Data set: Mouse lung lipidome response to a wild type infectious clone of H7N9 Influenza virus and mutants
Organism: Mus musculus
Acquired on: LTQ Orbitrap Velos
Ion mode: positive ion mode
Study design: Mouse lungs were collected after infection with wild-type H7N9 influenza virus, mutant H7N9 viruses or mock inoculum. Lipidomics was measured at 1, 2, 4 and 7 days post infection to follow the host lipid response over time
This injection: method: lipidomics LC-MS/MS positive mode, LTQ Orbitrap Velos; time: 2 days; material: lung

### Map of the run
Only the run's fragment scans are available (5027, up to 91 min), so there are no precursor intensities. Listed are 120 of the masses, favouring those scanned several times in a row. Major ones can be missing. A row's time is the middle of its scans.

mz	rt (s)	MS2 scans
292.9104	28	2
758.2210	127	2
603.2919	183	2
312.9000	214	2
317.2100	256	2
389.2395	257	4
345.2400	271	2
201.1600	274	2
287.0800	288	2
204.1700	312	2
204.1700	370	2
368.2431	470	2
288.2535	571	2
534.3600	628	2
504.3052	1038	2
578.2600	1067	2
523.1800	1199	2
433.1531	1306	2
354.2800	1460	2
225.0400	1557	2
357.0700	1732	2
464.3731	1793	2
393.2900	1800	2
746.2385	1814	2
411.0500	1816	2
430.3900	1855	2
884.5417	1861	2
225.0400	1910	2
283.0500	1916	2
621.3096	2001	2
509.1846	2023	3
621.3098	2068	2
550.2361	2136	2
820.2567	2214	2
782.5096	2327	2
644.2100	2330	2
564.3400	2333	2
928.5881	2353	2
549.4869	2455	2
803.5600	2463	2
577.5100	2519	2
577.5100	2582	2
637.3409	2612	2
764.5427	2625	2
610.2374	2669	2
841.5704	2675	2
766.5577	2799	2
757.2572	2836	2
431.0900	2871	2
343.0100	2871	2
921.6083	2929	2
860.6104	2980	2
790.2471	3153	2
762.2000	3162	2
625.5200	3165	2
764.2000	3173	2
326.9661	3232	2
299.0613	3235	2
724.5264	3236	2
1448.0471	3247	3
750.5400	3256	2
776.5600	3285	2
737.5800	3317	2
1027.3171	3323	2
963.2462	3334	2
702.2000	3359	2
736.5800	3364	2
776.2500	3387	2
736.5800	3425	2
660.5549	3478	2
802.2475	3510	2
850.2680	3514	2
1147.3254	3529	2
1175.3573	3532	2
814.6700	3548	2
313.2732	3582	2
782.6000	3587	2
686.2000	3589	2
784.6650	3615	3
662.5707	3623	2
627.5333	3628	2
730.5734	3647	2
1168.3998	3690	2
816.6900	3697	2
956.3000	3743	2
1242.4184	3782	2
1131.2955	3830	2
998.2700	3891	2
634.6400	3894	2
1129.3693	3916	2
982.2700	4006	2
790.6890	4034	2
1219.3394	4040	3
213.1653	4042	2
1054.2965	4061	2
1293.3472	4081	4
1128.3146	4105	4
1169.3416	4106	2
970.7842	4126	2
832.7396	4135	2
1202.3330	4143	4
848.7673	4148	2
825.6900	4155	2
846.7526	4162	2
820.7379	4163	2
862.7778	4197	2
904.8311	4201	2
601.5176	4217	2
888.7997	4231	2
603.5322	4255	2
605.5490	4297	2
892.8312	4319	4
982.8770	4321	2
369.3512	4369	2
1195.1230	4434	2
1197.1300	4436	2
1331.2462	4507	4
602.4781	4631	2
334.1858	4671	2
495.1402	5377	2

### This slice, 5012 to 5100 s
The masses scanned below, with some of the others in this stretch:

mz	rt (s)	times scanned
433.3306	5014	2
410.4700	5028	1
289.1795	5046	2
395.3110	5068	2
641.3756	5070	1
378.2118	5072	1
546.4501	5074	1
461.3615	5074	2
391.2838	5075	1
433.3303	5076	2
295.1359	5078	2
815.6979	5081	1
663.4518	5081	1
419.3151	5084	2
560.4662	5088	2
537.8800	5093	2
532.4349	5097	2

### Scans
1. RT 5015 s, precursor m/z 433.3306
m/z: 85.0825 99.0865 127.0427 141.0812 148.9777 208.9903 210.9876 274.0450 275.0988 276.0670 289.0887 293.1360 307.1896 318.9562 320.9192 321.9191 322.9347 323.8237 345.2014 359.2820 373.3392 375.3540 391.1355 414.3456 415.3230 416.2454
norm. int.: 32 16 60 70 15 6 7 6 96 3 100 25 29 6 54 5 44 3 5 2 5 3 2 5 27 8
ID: Best ion formula, uncertain: C27H45O4+. Much of the strong signal is not assigned to this ion.

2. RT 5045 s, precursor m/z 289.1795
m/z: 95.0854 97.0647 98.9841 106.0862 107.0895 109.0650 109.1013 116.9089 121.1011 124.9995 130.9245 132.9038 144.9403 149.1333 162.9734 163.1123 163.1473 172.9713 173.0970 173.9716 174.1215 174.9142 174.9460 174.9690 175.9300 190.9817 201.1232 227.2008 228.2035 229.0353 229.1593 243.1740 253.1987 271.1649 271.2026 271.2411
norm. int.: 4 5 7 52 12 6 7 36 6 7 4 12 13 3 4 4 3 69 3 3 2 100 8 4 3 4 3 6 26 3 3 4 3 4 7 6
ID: By mass alone: 121.1011 C9H13+, 109.1013 C8H13+, 109.0650 C7H9O+, 97.0647 C6H9O+.

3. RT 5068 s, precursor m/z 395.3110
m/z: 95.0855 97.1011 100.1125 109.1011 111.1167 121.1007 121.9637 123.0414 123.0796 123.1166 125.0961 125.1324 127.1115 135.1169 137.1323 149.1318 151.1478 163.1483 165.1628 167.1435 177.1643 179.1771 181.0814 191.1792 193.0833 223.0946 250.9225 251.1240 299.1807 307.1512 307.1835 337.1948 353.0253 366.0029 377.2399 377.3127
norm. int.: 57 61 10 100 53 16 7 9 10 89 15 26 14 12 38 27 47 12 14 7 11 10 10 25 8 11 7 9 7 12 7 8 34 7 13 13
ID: By mass alone: 167.1435 C11H19O+, 163.1483 C12H19+, 151.1478 C11H19+, 137.1323 C10H17+, 135.1169 C10H15+, 127.1115 C8H15O+, 125.1324 C9H17+, 125.0961 C8H13O+, 123.1166 C9H15+, 121.1007 C9H13+, 111.1167 C8H15+, 109.1011 C8H13+, 100.1125 C6H14N+, 97.1011 C7H13+, 95.0855 C7H11+.

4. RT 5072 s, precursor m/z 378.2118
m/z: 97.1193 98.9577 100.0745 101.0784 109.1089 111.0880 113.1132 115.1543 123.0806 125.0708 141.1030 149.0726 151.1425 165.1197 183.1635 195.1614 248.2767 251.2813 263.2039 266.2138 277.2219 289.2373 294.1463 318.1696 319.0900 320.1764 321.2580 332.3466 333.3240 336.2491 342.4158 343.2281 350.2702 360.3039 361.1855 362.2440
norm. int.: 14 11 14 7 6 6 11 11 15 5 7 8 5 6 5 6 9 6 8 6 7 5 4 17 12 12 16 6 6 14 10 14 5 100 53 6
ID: Mass differences fit NH3 to 361.1855. By mass alone: 141.1030 C7H13N2O+, 123.0806 C8H11O+.

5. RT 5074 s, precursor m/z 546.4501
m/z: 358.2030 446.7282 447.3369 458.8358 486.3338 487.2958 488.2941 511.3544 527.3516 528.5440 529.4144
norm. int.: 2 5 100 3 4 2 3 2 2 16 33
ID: Best ion formula, uncertain: C34H60NO4+. A better scan would help confirm this.

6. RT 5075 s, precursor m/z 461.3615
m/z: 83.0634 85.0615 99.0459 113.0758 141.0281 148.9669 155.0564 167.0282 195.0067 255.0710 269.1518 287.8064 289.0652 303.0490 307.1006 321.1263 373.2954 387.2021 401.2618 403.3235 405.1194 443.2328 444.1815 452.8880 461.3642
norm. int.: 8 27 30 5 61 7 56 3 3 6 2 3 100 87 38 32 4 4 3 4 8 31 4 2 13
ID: The ion is C29H49O4+. A better scan would help confirm this. Much of the strong signal is not assigned to this ion.

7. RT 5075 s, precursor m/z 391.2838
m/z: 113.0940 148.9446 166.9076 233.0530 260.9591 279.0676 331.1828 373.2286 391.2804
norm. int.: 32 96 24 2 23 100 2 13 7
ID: Best ion formula, uncertain: C24H39O4+. A better scan would help confirm this. Much of the strong signal is not assigned to this ion.

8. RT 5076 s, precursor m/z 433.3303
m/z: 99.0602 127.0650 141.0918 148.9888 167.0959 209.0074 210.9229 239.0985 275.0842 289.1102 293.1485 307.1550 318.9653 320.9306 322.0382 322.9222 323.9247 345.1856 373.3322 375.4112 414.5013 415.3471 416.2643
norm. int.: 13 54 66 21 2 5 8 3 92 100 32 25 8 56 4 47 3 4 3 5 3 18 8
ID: Best ion formula, uncertain: C27H45O4+. Much of the strong signal is not assigned to this ion.

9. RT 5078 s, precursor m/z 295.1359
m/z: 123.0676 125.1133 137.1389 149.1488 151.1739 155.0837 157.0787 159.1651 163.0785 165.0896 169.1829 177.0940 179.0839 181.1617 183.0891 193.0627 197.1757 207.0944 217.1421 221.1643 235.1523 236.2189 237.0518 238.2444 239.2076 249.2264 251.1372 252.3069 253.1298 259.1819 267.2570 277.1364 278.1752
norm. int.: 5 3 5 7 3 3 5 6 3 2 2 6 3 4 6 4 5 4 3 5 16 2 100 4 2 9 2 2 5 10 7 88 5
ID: Reads as siloxane background ion. A better scan would help confirm this. (p = 0.93)

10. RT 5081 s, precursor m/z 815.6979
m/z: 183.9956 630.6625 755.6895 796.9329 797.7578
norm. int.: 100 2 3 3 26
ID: Best ion formula, uncertain: C47H96N2O6P+.

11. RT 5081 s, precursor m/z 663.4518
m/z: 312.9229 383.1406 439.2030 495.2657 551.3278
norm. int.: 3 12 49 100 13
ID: [M+H]+ of C42H63O4P; probably Tris(2,4-di-tert-butylphenyl)phosphate, CC(C)(C)c1ccc(OP(=O)(Oc2ccc(C(C)(C)C)cc2C(C)(C)C)Oc2ccc(C(C)(C)C)cc2C(C)(C)C)c(C(C)(C)C)c1 or a near isomer. (p = 0.83). Likely class: Organic phosphoric acids and derivatives.
Possible structures for C42H63O4P [M+H]+ (probability): 43% Tris(2,4-di-tert-butylphenyl)phosphate, CC(C)(C)c1ccc(OP(=O)(Oc2ccc(C(C)(C)C)cc2C(C)(C)C)Oc2ccc(C(C)(C)C)cc2C(C)(C)C)c(C(C)(C)C)c1 | 3% tris(3,5-ditert-butylphenyl) phosphate, CC(C)(C)c1cc(OP(=O)(Oc2cc(C(C)(C)C)cc(C(C)(C)C)c2)Oc2cc(C(C)(C)C)cc(C(C)(C)C)c2)cc(C(C)(C)C)c1 | 54% other
Peaks: 551.3278 C34H48O4P+ | 495.2657 C30H40O4P+ | 439.2030 C26H32O4P+ | 383.1406 C22H24O4P+

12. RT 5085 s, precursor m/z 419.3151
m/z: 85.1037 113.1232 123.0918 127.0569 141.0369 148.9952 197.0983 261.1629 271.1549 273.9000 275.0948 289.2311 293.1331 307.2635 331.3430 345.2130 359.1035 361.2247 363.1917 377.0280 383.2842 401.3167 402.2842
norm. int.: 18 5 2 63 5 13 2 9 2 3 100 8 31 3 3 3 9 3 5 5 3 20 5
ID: Best ion formula, uncertain: C26H43O4+. A better scan would help confirm this. Much of the strong signal is not assigned to this ion.

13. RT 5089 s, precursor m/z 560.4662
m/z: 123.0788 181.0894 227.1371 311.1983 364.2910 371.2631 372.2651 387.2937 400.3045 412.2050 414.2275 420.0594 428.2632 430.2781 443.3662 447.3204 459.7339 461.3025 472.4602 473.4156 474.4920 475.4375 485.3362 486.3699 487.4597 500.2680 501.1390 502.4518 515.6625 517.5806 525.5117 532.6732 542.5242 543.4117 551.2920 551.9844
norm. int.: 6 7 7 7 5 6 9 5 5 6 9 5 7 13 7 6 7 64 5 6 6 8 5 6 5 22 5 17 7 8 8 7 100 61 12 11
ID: Best ion formula, uncertain: C35H62NO4+. A better scan would help confirm this. Much of the strong signal is not assigned to this ion.

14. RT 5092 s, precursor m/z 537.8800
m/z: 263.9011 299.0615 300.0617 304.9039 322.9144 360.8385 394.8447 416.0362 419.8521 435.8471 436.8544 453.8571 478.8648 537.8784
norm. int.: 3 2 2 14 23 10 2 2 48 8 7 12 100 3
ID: Reads as inorganic or metal-containing ion. (p = 0.80)

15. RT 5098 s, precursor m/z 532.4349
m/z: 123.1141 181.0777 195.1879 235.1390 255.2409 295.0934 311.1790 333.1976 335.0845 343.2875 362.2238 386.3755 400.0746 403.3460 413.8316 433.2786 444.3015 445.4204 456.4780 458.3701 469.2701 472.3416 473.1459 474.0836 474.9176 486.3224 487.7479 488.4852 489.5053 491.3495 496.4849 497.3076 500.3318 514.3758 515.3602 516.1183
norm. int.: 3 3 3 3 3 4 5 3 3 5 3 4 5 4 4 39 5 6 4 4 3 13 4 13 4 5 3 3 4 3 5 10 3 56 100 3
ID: Best ion formula, uncertain: C33H58NO4+. A better scan would help confirm this. Much of the strong signal is not assigned to this ion.

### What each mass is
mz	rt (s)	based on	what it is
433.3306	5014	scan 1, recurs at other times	tentatively C27H45O4+ (the spectrum may be mixed) (perhaps background, or a peak's tail)
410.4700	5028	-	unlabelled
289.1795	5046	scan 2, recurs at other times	unlabelled (perhaps background, or a peak's tail)
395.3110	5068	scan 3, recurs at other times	unlabelled (perhaps background, or a peak's tail)
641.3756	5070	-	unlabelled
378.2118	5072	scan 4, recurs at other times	unlabelled (perhaps background, or a peak's tail)
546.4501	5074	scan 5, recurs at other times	tentatively C34H60NO4+ (perhaps background, or a peak's tail)
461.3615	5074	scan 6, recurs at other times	probably C29H49O4+ (the spectrum may be mixed) (perhaps background, or a peak's tail)
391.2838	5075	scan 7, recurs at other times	tentatively C24H39O4+ (the spectrum may be mixed) (perhaps background, or a peak's tail)
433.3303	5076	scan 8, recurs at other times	tentatively C27H45O4+ (the spectrum may be mixed) (perhaps background, or a peak's tail)
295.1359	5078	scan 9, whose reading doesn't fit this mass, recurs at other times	unlabelled (perhaps background, or a peak's tail)
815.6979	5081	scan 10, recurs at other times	tentatively C47H96N2O6P+ (perhaps background, or a peak's tail)
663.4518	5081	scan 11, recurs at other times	likely Tris(2,4-di-tert-butylphenyl)phosphate or an isomer, C42H63O4P [M+H]+, usually a lab contaminant (perhaps background, or a peak's tail)
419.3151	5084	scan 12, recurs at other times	tentatively C26H43O4+ (the spectrum may be mixed) (perhaps background, or a peak's tail)
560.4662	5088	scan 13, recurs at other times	tentatively C35H62NO4+ (the spectrum may be mixed) (perhaps background, or a peak's tail)
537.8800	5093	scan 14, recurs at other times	probably an inorganic or metal-containing ion (perhaps background, or a peak's tail)
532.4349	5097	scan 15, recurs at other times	tentatively C33H58NO4+ (the spectrum may be mixed) (perhaps background, or a peak's tail)